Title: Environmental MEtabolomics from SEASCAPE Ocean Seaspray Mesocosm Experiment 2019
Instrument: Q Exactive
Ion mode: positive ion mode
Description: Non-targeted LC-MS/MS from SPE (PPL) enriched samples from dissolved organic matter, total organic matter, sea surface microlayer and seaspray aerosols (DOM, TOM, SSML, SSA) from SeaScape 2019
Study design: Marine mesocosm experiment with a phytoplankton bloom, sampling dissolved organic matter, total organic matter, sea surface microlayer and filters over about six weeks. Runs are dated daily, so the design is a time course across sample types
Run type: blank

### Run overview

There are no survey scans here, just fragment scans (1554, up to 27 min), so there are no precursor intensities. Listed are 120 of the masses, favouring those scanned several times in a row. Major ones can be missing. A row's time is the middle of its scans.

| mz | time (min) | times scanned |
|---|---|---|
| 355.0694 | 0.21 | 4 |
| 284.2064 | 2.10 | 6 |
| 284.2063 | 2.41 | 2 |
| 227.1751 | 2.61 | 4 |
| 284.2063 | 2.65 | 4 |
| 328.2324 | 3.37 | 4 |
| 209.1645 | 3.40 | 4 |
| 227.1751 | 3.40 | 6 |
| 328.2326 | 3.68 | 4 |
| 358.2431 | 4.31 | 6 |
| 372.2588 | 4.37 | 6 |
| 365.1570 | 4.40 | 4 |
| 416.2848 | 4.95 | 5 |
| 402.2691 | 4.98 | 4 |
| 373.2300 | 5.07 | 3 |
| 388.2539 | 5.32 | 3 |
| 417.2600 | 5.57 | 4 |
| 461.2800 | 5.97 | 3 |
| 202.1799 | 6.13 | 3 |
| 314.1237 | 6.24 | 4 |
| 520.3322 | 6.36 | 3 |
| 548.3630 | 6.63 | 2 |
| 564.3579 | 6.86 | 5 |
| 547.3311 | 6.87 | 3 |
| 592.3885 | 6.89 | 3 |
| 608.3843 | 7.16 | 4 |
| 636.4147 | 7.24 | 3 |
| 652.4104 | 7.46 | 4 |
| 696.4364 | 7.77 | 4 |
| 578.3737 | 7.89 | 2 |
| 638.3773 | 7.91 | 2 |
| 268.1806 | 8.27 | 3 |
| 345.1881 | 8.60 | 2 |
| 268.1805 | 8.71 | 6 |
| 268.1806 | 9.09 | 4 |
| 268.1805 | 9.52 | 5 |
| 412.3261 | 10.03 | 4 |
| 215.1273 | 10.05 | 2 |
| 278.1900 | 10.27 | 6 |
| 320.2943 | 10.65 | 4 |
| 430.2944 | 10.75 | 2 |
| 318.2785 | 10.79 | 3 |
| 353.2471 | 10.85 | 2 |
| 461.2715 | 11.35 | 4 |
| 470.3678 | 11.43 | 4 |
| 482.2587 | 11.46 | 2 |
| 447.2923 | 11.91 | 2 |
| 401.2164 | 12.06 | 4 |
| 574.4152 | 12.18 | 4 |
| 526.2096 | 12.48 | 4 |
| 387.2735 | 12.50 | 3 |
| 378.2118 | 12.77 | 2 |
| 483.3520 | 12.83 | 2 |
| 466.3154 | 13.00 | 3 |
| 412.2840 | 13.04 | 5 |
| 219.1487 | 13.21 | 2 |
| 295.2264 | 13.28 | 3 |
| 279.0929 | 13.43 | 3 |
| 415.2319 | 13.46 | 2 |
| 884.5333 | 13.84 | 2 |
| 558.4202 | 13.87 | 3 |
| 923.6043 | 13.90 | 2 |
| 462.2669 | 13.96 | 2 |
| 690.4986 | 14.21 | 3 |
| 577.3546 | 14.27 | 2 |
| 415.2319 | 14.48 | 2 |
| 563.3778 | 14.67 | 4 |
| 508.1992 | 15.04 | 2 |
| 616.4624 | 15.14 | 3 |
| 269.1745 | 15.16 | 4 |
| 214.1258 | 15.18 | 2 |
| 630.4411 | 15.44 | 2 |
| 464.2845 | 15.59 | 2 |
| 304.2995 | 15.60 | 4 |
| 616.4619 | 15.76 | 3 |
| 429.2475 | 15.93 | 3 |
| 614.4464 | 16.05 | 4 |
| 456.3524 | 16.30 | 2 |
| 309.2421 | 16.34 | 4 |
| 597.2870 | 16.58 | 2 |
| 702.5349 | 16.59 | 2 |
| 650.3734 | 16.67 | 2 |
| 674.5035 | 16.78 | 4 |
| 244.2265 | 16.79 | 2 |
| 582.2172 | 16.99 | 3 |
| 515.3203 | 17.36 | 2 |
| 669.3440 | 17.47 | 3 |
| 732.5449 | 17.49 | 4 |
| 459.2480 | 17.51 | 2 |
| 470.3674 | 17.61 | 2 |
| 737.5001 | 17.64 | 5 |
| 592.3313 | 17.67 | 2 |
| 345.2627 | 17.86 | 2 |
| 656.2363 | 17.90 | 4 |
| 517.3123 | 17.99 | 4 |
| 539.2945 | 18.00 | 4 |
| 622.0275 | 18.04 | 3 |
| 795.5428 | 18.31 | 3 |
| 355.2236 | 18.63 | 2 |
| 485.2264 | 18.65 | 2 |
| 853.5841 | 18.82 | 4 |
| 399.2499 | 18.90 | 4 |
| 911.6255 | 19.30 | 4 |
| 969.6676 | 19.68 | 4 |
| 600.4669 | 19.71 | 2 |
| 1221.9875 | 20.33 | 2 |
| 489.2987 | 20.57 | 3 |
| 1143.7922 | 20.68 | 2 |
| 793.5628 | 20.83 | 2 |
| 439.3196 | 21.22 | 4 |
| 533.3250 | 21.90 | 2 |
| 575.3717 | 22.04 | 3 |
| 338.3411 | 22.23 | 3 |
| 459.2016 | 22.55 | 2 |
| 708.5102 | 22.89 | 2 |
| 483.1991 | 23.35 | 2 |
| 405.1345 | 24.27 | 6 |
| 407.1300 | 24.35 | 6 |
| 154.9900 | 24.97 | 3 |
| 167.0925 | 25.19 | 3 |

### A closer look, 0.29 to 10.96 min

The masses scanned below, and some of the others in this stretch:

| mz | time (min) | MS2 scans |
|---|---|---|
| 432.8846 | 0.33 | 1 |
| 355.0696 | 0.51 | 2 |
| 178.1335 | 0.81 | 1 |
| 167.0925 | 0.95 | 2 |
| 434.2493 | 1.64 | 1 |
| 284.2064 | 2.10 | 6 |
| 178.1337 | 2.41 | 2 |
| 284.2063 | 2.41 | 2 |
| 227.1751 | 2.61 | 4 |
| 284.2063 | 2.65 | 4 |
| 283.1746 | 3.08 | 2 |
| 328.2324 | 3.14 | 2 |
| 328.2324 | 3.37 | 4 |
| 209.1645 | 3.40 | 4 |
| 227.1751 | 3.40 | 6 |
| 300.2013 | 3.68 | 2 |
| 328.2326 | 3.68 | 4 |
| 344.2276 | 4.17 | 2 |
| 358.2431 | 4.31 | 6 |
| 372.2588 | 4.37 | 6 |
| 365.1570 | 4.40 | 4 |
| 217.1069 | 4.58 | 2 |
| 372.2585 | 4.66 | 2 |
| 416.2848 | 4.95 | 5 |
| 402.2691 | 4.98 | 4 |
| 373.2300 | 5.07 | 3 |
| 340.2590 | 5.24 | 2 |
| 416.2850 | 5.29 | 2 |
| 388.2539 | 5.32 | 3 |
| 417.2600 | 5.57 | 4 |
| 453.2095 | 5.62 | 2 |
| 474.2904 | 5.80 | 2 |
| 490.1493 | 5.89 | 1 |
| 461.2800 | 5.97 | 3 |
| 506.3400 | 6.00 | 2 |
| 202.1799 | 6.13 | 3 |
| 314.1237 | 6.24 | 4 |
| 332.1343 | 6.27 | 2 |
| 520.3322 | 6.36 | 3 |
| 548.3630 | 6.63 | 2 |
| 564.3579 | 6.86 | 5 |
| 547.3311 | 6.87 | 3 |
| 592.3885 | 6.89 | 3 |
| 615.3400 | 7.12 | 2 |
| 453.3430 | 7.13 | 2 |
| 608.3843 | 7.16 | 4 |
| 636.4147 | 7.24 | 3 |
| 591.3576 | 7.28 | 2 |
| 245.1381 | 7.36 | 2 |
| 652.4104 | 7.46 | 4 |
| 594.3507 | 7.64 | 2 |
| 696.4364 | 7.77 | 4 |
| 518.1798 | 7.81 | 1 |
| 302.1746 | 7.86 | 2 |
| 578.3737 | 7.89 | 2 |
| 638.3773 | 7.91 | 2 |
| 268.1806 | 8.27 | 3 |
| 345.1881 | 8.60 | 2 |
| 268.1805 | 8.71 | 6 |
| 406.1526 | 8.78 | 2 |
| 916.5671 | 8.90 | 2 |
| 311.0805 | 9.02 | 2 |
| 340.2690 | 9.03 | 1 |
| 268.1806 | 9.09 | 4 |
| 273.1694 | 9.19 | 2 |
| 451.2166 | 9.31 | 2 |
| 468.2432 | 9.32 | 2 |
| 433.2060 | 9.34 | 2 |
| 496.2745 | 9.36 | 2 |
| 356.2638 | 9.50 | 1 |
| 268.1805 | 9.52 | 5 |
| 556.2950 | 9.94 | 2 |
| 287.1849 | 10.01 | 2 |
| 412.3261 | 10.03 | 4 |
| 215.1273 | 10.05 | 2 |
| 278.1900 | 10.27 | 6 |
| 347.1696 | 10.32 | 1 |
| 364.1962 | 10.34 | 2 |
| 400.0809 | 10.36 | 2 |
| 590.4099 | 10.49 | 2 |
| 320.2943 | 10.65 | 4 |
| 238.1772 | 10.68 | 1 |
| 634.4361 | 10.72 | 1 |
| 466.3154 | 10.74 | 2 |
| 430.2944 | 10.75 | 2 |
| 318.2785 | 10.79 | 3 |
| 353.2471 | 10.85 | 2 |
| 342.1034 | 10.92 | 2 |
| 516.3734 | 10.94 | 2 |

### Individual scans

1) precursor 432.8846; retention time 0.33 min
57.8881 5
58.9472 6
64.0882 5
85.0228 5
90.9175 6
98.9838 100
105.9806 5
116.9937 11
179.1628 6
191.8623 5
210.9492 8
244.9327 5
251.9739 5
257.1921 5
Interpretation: Likely inorganic or metal-containing ion. Confidence 0.65.

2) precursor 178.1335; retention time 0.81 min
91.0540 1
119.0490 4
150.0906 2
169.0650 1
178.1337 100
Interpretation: Tentative composition C10H16N3+.

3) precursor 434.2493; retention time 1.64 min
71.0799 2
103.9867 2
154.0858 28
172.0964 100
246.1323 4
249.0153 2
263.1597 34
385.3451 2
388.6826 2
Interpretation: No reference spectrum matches. Tentative formulas, best first: C19H36N3O8+, score 0.36. Fragments with one fitting formula: 172.0964 C8H14NO3+, 154.0858 C8H12NO2+.

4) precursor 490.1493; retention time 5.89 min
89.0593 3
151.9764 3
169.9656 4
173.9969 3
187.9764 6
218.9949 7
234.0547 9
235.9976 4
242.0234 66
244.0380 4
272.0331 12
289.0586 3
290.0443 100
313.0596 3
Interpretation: Reads as iron adduct ion (FeC17H37NO9Cl+). Confidence 0.54.

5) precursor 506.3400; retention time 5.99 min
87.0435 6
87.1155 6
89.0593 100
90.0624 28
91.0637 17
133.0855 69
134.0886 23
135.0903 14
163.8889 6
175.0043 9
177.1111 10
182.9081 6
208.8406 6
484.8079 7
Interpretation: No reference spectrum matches. No formula scored well. Fragments with one fitting formula: 133.0855 C6H13O3+, 89.0593 C4H9O2+, 87.0435 C4H7O2+. Commonly read as 133.0855 (polyethylene glycol unit), 89.0593 (polyethylene glycol unit), though other structures fit.

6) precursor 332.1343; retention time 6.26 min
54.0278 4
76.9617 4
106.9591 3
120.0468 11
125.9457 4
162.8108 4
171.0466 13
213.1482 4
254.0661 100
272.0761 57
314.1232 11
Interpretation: Tentative composition C15H26NO3S2+. Confidence 0.53.
Peak formulas, by exact mass: 120.0468 = C4H10NOS+; 171.0466 = C8H11O2S+; 254.0661 = C12H16NOS2+; 272.0761 = C12H18NO2S2+ (loss of C3H8O); 314.1232 = C15H24NO2S2+ (loss of H2O)

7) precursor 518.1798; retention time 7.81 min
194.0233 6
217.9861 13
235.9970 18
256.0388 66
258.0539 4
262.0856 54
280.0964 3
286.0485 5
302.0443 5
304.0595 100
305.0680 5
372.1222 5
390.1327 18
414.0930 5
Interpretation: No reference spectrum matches. Tentative formulas, best first: C21H32N3O10S+, score 0.55. Assuming C21H32N3O10S+: assigned product ions: 390.1327 C15H24N3O7S+, 372.1222 C15H22N3O6S+, 305.0680 C12H17O7S+, 304.0595 C10H14N3O6S+, 286.0485 C10H12N3O5S+, 217.9861 C5H4N3O5S+.

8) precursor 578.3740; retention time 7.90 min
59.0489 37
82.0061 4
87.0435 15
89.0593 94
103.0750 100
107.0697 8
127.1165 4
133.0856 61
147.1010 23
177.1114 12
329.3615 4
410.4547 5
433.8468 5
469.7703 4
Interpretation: [M+NH4]+ of C25H52O13, probably COCCOCCOCCOCCOCCOCCOCCOCCOCCOCCOCCOCCO. Confidence 0.70. Class: Organooxygen compounds.
Structure candidates for C25H52O13 [M+NH4]+, most likely first: COCCOCCOCCOCCOCCOCCOCCOCCOCCOCCOCCOCCO (70%); not listed (30%)
Peak formulas, by exact mass: 59.0489 = C3H7O+; 87.0435 = C4H7O2+; 89.0593 = C4H9O2+; 103.0750 = C5H11O2+; 107.0697 = C4H11O3+; 133.0856 = C6H13O3+; 147.1010 = C7H15O3+; 177.1114 = C8H17O4+

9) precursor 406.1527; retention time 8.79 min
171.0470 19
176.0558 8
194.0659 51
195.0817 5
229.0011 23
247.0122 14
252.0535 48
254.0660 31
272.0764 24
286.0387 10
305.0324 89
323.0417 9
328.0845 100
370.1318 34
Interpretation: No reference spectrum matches. Tentative formulas, best first: C17H28NO8S+, score 0.31. Losses from the precursor: 2 H2O to 370.1318.

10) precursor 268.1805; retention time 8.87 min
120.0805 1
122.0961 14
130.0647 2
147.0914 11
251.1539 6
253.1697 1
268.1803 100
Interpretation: C17H22N3+; most likely C17H21N3 as [M+H]+. No structure assigned. Confidence 0.99. Class: Benzene and substituted derivatives.
Peak formulas, by exact mass: 120.0805 = C8H10N+; 122.0961 = C8H12N+; 130.0647 = C9H8N+; 147.0914 = C9H11N2+; 251.1539 = C17H19N2+ (loss of NH3); 268.1803 = C17H22N3+ precursor

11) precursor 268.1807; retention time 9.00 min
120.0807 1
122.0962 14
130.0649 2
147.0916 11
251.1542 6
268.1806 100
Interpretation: C17H22N3+; most likely C17H21N3 as [M+H]+. No structure assigned. Confidence 0.99. Class: Benzene and substituted derivatives.
Peak formulas, by exact mass: 120.0807 = C8H10N+; 122.0962 = C8H12N+; 130.0649 = C9H8N+; 147.0916 = C9H11N2+; 251.1542 = C17H19N2+ (loss of NH3); 268.1806 = C17H22N3+ precursor

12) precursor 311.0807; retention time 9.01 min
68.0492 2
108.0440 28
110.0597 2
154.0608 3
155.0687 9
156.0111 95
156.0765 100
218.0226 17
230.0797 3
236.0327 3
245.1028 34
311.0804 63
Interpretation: [M+H]+, C12H14N4O4S, c1cc(S(=O)(=O)Nc2cc(OC)nc(OC)n2)ccc1N, Sulfadimethoxine [level 2]. Belongs to Benzenoids / Benzene and substituted derivatives.
Peak formulas, by exact mass: 108.0440 = C6H6NO+; 110.0597 = C6H8NO+; 154.0608 = C6H8N3O2+; 156.0111 = C6H6NO2S+; 156.0765 = C6H10N3O2+; 218.0226 = C6H8N3O4S+ (loss of C6H7N); 245.1028 = C12H13N4O2+ (loss of H2O2S); 311.0804 = C12H15N4O4S+ precursor

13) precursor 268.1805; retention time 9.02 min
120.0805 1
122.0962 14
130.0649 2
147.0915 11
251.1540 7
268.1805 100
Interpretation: C17H22N3+; most likely C17H21N3 as [M+H]+. No structure assigned. Confidence 0.99. Class: Benzene and substituted derivatives.
Peak formulas, by exact mass: 120.0805 = C8H10N+; 122.0962 = C8H12N+; 130.0649 = C9H8N+; 147.0915 = C9H11N2+; 251.1540 = C17H19N2+ (loss of NH3); 268.1805 = C17H22N3+ precursor

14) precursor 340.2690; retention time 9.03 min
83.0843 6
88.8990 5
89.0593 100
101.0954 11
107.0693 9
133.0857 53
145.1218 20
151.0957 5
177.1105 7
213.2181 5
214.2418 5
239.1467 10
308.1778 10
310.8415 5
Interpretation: Tentative composition C16H38NO6+. The call may need more than this one scan. Confidence 0.56.
Peak formulas, by exact mass: 89.0593 = C4H9O2+; 101.0954 = C6H13O+; 107.0693 = C4H11O3+; 133.0857 = C6H13O3+; 145.1218 = C8H17O2+; 151.0957 = C6H15O4+

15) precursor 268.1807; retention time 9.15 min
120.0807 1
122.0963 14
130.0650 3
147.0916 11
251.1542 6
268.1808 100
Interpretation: C17H22N3+; most likely C17H21N3 as [M+H]+. No structure assigned. Confidence 0.99. Class: Benzene and substituted derivatives.
Peak formulas, by exact mass: 120.0807 = C8H10N+; 122.0963 = C8H12N+; 130.0650 = C9H8N+; 147.0916 = C9H11N2+; 251.1542 = C17H19N2+ (loss of NH3); 268.1808 = C17H22N3+ precursor

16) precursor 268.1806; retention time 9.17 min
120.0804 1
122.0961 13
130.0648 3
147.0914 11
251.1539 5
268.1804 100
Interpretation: C17H22N3+; most likely C17H21N3 as [M+H]+. No structure assigned. Confidence 0.99. Class: Benzene and substituted derivatives.
Peak formulas, by exact mass: 120.0804 = C8H10N+; 122.0961 = C8H12N+; 130.0648 = C9H8N+; 147.0914 = C9H11N2+; 251.1539 = C17H19N2+ (loss of NH3); 268.1804 = C17H22N3+ precursor

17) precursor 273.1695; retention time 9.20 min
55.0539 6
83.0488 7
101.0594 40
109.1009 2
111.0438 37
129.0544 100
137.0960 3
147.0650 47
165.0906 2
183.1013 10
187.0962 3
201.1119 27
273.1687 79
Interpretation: Ion formula C14H25O5+; adduct and structure open. Confidence 0.98.
Peak formulas, by exact mass: 55.0539 = C4H7+; 83.0488 = C5H7O+; 101.0594 = C5H9O2+; 111.0438 = C6H7O2+; 129.0544 = C6H9O3+; 147.0650 = C6H11O4+; 183.1013 = C10H15O3+ (loss of C4H10O2); 201.1119 = C10H17O4+ (loss of C4H8O); 273.1687 = C14H25O5+ precursor

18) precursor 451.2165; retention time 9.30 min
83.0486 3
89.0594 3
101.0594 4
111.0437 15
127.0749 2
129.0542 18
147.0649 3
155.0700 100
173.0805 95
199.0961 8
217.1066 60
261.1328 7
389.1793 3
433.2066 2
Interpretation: C20H35O11+; most likely C20H34O11 as [M+H]+. No structure assigned. Confidence 0.98. Class: Carboxylic acids and derivatives.
Structure candidates for C20H34O11 [M+H]+, most likely first: O=C(O)CCCCC(=O)OCCOCCOC(=O)CCCCC(=O)OCCOCCO (in silico) (8%); O=C(CCCCC(=O)OCCOCCOC(=O)CCCCC(=O)OCCO)OCCO (in silico) (6%); not listed (86%)
Peak formulas, by exact mass: 101.0594 = C5H9O2+; 111.0437 = C6H7O2+; 129.0542 = C6H9O3+; 155.0700 = C8H11O3+; 173.0805 = C8H13O4+; 199.0961 = C10H15O4+; 217.1066 = C10H17O5+; 261.1328 = C12H21O6+

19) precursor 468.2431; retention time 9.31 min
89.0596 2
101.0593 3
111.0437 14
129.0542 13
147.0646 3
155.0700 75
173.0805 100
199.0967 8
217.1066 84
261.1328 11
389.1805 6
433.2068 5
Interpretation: Appears at about the same time as scan 18, and together they fit one molecule, C20H34O11, as [M+H]+ there and [M+NH4]+ here. So this ion is probably C20H38NO11+.
Structure candidates for C20H34O11 [M+NH4]+, most likely first: O=C(O)CCCCC(=O)OCCOCCOCCOCCOC(=O)CCCCC(=O)O (7%); O=C(CCCCC(=O)OCCOCCOC(=O)CCCCC(=O)OCCO)OCCO (in silico) (5%); not listed (88%)
Peak formulas, by exact mass: 111.0437 = C6H7O2+; 129.0542 = C6H9O3+; 155.0700 = C8H11O3+; 173.0805 = C8H13O4+; 199.0967 = C10H15O4+; 217.1066 = C10H17O5+; 261.1328 = C12H21O6+; 389.1805 = C18H29O9+; 433.2068 = C20H33O10+ (loss of H2O + NH3)

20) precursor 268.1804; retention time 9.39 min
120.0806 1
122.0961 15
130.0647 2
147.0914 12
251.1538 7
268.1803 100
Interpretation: C17H22N3+; most likely C17H21N3 as [M+H]+. No structure assigned. Confidence 0.99. Class: Benzene and substituted derivatives.
Peak formulas, by exact mass: 120.0806 = C8H10N+; 122.0961 = C8H12N+; 130.0647 = C9H8N+; 147.0914 = C9H11N2+; 251.1538 = C17H19N2+ (loss of NH3); 268.1803 = C17H22N3+ precursor

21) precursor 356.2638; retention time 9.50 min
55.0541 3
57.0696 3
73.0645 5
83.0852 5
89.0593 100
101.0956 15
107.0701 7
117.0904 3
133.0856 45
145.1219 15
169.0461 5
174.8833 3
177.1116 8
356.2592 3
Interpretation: [M+NH4]+ of C16H34O7; best candidate, uncertain: CCCCOCCOCCOCCOCCOCCOCCO. Confidence 0.67. Class: Organooxygen compounds.
Structure candidates for C16H34O7 [M+NH4]+, most likely first: CCCCOCCOCCOCCOCCOCCOCCO (67%); not listed (33%)
Peak formulas, by exact mass: 73.0645 = C4H9O+; 83.0852 = C6H11+; 89.0593 = C4H9O2+; 101.0956 = C6H13O+; 107.0701 = C4H11O3+; 133.0856 = C6H13O3+; 145.1219 = C8H17O2+; 177.1116 = C8H17O4+; 356.2592 = C16H38NO7+ precursor

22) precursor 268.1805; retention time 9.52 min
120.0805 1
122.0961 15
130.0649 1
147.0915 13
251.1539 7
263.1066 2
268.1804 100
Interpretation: C17H22N3+; most likely C17H21N3 as [M+H]+. No structure assigned. Confidence 0.99. Class: Benzene and substituted derivatives.
Peak formulas, by exact mass: 122.0961 = C8H12N+; 130.0649 = C9H8N+; 147.0915 = C9H11N2+; 251.1539 = C17H19N2+ (loss of NH3); 268.1804 = C17H22N3+ precursor

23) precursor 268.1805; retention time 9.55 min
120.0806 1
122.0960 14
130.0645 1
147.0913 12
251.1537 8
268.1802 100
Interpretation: C17H22N3+; most likely C17H21N3 as [M+H]+. No structure assigned. Confidence 0.99. Class: Benzene and substituted derivatives.
Peak formulas, by exact mass: 120.0806 = C8H10N+; 122.0960 = C8H12N+; 130.0645 = C9H8N+; 147.0913 = C9H11N2+; 251.1537 = C17H19N2+ (loss of NH3); 268.1802 = C17H22N3+ precursor

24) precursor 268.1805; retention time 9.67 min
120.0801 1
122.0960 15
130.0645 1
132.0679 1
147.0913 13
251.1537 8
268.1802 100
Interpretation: C17H22N3+; most likely C17H21N3 as [M+H]+. No structure assigned. Confidence 0.99. Class: Benzene and substituted derivatives.
Peak formulas, by exact mass: 120.0801 = C8H10N+; 122.0960 = C8H12N+; 130.0645 = C9H8N+; 147.0913 = C9H11N2+; 251.1537 = C17H19N2+ (loss of NH3); 268.1802 = C17H22N3+ precursor

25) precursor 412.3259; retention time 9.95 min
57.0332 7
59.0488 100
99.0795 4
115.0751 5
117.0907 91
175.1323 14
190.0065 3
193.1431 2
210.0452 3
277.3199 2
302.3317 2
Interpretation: C20H46NO7+; most likely C20H42O7 as [M+NH4]+. No structure assigned. Confidence 0.98. Class: Organooxygen compounds.
Structure candidates for C20H42O7 [M+NH4]+, most likely first: CCOC(C)COC(C)COC(C)COC(C)COC(C)COC(C)CO (24%); CCOCC(C)OCC(C)OCC(C)OCC(C)OCC(C)OCC(C)O (20%); not listed (56%)
Peak formulas, by exact mass: 57.0332 = C3H5O+; 59.0488 = C3H7O+; 99.0795 = C6H11O+; 115.0751 = C6H11O2+; 117.0907 = C6H13O2+; 175.1323 = C9H19O3+

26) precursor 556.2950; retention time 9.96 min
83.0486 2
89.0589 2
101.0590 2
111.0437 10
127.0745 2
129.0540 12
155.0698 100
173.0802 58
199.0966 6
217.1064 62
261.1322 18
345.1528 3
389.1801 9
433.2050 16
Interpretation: C24H46NO13+; most likely C24H42O13 as [M+NH4]+. No structure assigned. Confidence 0.96. Class: Carboxylic acids and derivatives.
Structure candidates for C24H42O13 [M+NH4]+, most likely first: O=C(CCCCC(=O)OCCOCCOC(=O)CCCCC(=O)OCCOCCO)OCCOCCO (in silico) (18%); not listed (82%)
Peak formulas, by exact mass: 111.0437 = C6H7O2+; 129.0540 = C6H9O3+; 155.0698 = C8H11O3+; 173.0802 = C8H13O4+; 199.0966 = C10H15O4+; 217.1064 = C10H17O5+; 261.1322 = C12H21O6+

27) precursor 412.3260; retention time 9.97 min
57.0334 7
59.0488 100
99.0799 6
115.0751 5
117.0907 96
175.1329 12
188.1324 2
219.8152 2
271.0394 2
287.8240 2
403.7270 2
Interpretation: C20H46NO7+; most likely C20H42O7 as [M+NH4]+. No structure assigned. Confidence 0.99. Class: Organooxygen compounds.
Structure candidates for C20H42O7 [M+NH4]+, most likely first: CCOC(C)COC(C)COC(C)COC(C)COC(C)COC(C)CO (24%); CCOCC(C)OCC(C)OCC(C)OCC(C)OCC(C)OCC(C)O (20%); not listed (56%)
Peak formulas, by exact mass: 57.0334 = C3H5O+; 59.0488 = C3H7O+; 99.0799 = C6H11O+; 115.0751 = C6H11O2+; 117.0907 = C6H13O2+; 175.1329 = C9H19O3+

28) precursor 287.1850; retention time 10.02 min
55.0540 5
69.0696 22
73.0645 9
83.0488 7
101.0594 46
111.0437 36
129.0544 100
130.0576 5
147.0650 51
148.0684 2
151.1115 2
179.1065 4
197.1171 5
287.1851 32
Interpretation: Ion formula C15H27O5+; adduct and structure open. Confidence 0.99.
Peak formulas, by exact mass: 55.0540 = C4H7+; 69.0696 = C5H9+; 73.0645 = C4H9O+; 83.0488 = C5H7O+; 101.0594 = C5H9O2+; 111.0437 = C6H7O2+; 129.0544 = C6H9O3+; 147.0650 = C6H11O4+; 197.1171 = C11H17O3+ (loss of C4H10O2); 287.1851 = C15H27O5+ precursor

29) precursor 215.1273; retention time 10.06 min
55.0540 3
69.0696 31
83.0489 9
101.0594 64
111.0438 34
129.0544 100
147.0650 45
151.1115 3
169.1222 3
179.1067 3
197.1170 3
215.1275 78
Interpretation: Ion formula C11H19O4+; adduct and structure open. Confidence 1.00.
Peak formulas, by exact mass: 69.0696 = C5H9+; 83.0489 = C5H7O+; 101.0594 = C5H9O2+; 111.0438 = C6H7O2+; 129.0544 = C6H9O3+ (loss of C5H10O); 147.0650 = C6H11O4+ (loss of C5H8); 215.1275 = C11H19O4+ precursor

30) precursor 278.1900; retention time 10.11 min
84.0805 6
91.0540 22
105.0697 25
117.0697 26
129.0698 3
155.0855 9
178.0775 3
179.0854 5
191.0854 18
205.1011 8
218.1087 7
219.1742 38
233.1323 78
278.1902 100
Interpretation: Level 2: Amitriptyline | C20H23N | [M+H]+ | CN(C)CCC=C1c2ccccc2CCc2ccccc21. Compound class: Dibenzocycloheptenes.
Peak formulas, by exact mass: 84.0805 = C5H10N+; 91.0540 = C7H7+ benzyl/tropylium; 105.0697 = C8H9+; 117.0697 = C9H9+; 129.0698 = C10H9+; 155.0855 = C12H11+; 179.0854 = C14H11+ (loss of C6H13N); 191.0854 = C15H11+ (loss of C5H13N); 205.1011 = C16H13+ (loss of C4H11N); 233.1323 = C18H17+ (loss of C2H7N); 278.1902 = C20H24N+ precursor

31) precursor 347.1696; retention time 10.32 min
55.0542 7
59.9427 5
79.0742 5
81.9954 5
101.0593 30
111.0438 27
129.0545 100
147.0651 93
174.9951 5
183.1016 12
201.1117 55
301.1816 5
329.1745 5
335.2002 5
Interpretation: C16H27O8+; most likely C16H26O8 as [M+H]+. No structure assigned. Confidence 0.89.
Structure candidates for C16H26O8 [M+H]+, most likely first: 6-[4-(5-carboxypentanoyloxy)butoxy]-6-oxohexanoic acid, O=C(O)CCCCC(=O)OCCCCOC(=O)CCCCC(=O)O (46%); 6-[3-(5-carboxypentanoyloxy)butoxy]-6-oxohexanoic acid, CC(CCOC(=O)CCCCC(=O)O)OC(=O)CCCCC(=O)O (15%); CC(COC(=O)CCCCC(=O)O)COC(=O)CCCCC(=O)O (5%); not listed (34%)
Peak formulas, by exact mass: 55.0542 = C4H7+; 101.0593 = C5H9O2+; 111.0438 = C6H7O2+; 129.0545 = C6H9O3+; 147.0651 = C6H11O4+; 183.1016 = C10H15O3+; 201.1117 = C10H17O4+

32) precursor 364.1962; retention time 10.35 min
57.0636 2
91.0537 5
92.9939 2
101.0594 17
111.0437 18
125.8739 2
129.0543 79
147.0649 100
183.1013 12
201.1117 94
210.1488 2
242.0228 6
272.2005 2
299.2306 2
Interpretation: Appears at about the same time as scan 31, and the two masses fit one molecule, C16H26O8, as [M+H]+ there and [M+NH4]+ here. [M+NH4]+ of C16H26O8; best candidate, uncertain: 6-[4-(5-carboxypentanoyloxy)butoxy]-6-oxohexanoic acid, O=C(O)CCCCC(=O)OCCCCOC(=O)CCCCC(=O)O. Confidence 0.62. Class: Carboxylic acids and derivatives.
Structure candidates for C16H26O8 [M+NH4]+, most likely first: 6-[4-(5-carboxypentanoyloxy)butoxy]-6-oxohexanoic acid, O=C(O)CCCCC(=O)OCCCCOC(=O)CCCCC(=O)O (62%); 6-[3-(5-carboxypentanoyloxy)butoxy]-6-oxohexanoic acid, CC(CCOC(=O)CCCCC(=O)O)OC(=O)CCCCC(=O)O (15%); not listed (23%)
Peak formulas, by exact mass: 91.0537 = C7H7+; 101.0594 = C5H9O2+; 111.0437 = C6H7O2+; 129.0543 = C6H9O3+; 147.0649 = C6H11O4+; 183.1013 = C10H15O3+; 201.1117 = C10H17O4+

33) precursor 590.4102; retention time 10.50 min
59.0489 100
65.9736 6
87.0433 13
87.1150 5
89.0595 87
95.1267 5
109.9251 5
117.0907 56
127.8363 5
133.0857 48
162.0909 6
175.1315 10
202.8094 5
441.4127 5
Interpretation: Tentative composition C27H60NO12+. Confidence 0.69. Class: Organooxygen compounds. This scan alone may not settle the call.
Structure candidates for C27H56O12 [M+NH4]+, most likely first: CC(CO)OCC(C)OCC(C)OCC(C)OCC(C)OCCOCCOCCOCCOCCOCCO (in silico) (8%); CCC(C)COCCOCCOCCOCCOCCOCCOCCOCCOCCOCCOCCO (4%); not listed (88%)
Peak formulas, by exact mass: 59.0489 = C3H7O+; 87.0433 = C4H7O2+; 89.0595 = C4H9O2+; 117.0907 = C6H13O2+; 133.0857 = C6H13O3+; 162.0909 = C10H12NO+; 175.1315 = C9H19O3+

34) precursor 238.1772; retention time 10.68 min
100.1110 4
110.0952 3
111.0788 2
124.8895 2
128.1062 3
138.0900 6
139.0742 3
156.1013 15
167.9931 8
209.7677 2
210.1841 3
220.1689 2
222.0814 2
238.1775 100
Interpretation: Ion formula C12H25NNaO2+; adduct and structure open. Another ion of the same compound would help confirm this.

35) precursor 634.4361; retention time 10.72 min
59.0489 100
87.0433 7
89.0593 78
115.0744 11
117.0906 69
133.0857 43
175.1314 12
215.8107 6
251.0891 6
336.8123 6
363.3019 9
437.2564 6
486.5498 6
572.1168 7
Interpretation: Tentative composition C29H64NO13+. Confidence 0.57.
Peak formulas, by exact mass: 59.0489 = C3H7O+; 87.0433 = C4H7O2+; 89.0593 = C4H9O2+; 115.0744 = C6H11O2+; 117.0906 = C6H13O2+; 133.0857 = C6H13O3+; 175.1314 = C9H19O3+

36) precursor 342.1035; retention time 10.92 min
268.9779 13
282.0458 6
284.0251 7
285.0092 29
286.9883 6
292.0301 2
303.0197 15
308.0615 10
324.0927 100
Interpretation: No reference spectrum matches. No formula scored well. Losses from the precursor: H2O to 324.0927.

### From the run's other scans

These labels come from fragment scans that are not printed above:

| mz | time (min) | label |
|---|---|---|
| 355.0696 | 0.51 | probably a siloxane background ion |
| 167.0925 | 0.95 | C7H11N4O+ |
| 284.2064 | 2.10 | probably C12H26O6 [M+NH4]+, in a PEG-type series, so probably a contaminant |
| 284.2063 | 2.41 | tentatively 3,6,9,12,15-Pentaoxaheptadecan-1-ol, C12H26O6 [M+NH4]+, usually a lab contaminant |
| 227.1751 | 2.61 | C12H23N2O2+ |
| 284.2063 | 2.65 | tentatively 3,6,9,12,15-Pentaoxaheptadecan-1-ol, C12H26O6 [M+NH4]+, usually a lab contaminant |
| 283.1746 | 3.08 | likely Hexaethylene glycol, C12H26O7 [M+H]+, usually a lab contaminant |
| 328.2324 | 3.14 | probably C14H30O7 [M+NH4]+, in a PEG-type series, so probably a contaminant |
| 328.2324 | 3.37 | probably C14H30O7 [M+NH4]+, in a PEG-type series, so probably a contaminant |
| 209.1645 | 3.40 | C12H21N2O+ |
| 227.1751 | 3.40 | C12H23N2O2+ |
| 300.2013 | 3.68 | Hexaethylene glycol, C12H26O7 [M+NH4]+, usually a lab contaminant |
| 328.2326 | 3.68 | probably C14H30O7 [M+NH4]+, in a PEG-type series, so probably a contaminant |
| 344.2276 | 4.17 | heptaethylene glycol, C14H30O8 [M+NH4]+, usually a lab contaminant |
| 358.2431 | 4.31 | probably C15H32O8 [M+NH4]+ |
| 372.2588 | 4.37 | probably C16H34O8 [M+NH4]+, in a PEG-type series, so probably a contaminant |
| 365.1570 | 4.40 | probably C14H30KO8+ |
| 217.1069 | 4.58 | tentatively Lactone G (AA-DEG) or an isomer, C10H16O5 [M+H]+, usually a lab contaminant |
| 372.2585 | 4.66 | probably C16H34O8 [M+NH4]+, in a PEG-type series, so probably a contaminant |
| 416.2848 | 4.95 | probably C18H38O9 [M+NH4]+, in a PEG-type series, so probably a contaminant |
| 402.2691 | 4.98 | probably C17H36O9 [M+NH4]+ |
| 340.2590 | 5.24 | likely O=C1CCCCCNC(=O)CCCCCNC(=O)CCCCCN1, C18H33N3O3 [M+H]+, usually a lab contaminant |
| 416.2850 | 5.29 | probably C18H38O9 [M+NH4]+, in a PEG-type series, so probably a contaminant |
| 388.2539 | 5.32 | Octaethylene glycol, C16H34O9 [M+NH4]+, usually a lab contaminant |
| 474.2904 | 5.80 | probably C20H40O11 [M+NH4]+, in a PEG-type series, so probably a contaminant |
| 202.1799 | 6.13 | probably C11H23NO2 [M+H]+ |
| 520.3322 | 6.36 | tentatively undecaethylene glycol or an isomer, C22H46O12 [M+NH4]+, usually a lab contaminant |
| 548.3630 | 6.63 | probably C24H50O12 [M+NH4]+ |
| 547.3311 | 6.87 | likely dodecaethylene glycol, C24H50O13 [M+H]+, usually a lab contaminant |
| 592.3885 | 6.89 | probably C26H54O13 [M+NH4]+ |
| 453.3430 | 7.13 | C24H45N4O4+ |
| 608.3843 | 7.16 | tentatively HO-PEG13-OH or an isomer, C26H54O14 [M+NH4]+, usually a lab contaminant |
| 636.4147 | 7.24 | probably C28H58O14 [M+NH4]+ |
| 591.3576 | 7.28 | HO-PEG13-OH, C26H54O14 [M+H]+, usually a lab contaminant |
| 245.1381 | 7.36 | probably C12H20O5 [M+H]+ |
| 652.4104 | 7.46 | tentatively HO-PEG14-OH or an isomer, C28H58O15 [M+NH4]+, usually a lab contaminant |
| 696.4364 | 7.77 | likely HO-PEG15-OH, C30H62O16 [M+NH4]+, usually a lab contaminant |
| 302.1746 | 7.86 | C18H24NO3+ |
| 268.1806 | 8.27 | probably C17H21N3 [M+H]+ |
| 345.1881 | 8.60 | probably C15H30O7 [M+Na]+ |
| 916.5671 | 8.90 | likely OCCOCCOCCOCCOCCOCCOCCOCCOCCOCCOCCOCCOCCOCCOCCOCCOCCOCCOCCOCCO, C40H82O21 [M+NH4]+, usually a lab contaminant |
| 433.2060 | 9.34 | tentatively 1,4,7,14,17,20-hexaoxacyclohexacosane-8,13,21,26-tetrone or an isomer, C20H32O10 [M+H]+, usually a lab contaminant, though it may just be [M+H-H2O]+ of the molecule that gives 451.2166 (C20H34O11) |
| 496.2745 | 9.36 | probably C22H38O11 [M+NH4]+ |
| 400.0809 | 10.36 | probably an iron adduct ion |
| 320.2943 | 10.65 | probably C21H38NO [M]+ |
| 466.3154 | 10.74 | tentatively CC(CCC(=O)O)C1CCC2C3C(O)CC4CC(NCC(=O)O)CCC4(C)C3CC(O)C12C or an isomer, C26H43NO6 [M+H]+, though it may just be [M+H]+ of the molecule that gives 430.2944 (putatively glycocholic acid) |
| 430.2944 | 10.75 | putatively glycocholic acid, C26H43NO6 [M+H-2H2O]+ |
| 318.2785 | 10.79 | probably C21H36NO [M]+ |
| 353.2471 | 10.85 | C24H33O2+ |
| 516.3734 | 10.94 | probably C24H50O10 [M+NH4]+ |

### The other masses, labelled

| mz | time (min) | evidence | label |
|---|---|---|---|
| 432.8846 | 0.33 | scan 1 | probably an inorganic or metal-containing ion |
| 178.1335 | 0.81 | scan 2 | tentatively C10H16N3+ |
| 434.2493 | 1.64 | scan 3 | not assigned |
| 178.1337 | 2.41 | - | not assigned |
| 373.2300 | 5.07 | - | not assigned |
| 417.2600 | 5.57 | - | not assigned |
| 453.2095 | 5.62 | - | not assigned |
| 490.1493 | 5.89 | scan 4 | probably an iron adduct ion |
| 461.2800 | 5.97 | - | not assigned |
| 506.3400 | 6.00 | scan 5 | not assigned |
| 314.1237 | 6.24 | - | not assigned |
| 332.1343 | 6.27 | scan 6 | tentatively C15H26NO3S2+ |
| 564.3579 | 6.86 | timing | probably [M+NH4]+ of the molecule that gives 547.3311 (likely dodecaethylene glycol), usually a lab contaminant |
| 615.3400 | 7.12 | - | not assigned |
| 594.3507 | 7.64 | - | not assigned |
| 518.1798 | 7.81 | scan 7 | not assigned |
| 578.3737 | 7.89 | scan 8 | likely COCCOCCOCCOCCOCCOCCOCCOCCOCCOCCOCCOCCO, C25H52O13 [M+NH4]+, usually a lab contaminant |
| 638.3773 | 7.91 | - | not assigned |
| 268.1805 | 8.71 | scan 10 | probably C17H21N3 [M+H]+ |
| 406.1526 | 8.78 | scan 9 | not assigned |
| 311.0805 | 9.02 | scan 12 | putatively Sulfadimethoxine, C12H14N4O4S [M+H]+, often an added standard |
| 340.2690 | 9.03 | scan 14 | tentatively C16H38NO6+ |
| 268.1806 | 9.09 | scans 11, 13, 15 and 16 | probably C17H21N3 [M+H]+ |
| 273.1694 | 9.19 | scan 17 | C14H25O5+ |
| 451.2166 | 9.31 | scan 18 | probably C20H34O11 [M+H]+ |
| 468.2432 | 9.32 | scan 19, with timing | probably [M+NH4]+ of the molecule that gives 451.2166 (C20H34O11) |
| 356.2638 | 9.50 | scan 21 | tentatively CCCCOCCOCCOCCOCCOCCOCCO, C16H34O7 [M+NH4]+, usually a lab contaminant |
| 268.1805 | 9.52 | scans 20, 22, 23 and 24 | probably C17H21N3 [M+H]+ |
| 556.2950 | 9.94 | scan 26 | probably C24H42O13 [M+NH4]+ |
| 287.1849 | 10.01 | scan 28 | C15H27O5+ |
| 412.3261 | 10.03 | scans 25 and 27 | probably C20H42O7 [M+NH4]+ |
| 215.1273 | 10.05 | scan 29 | C11H19O4+ |
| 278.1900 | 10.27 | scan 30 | putatively Amitriptyline, C20H23N [M+H]+ |
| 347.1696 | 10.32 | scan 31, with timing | probably [M+H]+ of the molecule that gives 364.1962 (C16H26O8), usually a lab contaminant |
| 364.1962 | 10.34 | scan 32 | tentatively 6-[4-(5-carboxypentanoyloxy)butoxy]-6-oxohexanoic acid, C16H26O8 [M+NH4]+, usually a lab contaminant |
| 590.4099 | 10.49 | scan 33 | tentatively C27H60NO12+ |
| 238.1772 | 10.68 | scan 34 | probably C12H25NNaO2+ |
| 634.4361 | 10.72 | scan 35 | tentatively C29H64NO13+ |
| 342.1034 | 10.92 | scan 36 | not assigned |

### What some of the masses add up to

- At 6.87 min, 2 masses probably come from one molecule, likely dodecaethylene glycol (C24H50O13), usually a lab contaminant: 547.3311 [M+H]+ and 564.3579 [M+NH4]+.
- At 9.31 min, 2 masses probably come from one molecule, C20H34O11: 451.2166 [M+H]+ and 468.2432 [M+NH4]+.
- At 10.34 min, 2 masses probably come from one molecule, tentatively 6-[4-(5-carboxypentanoyloxy)butoxy]-6-oxohexanoic acid (C16H26O8), usually a lab contaminant: 364.1962 [M+NH4]+ and 347.1696 [M+H]+.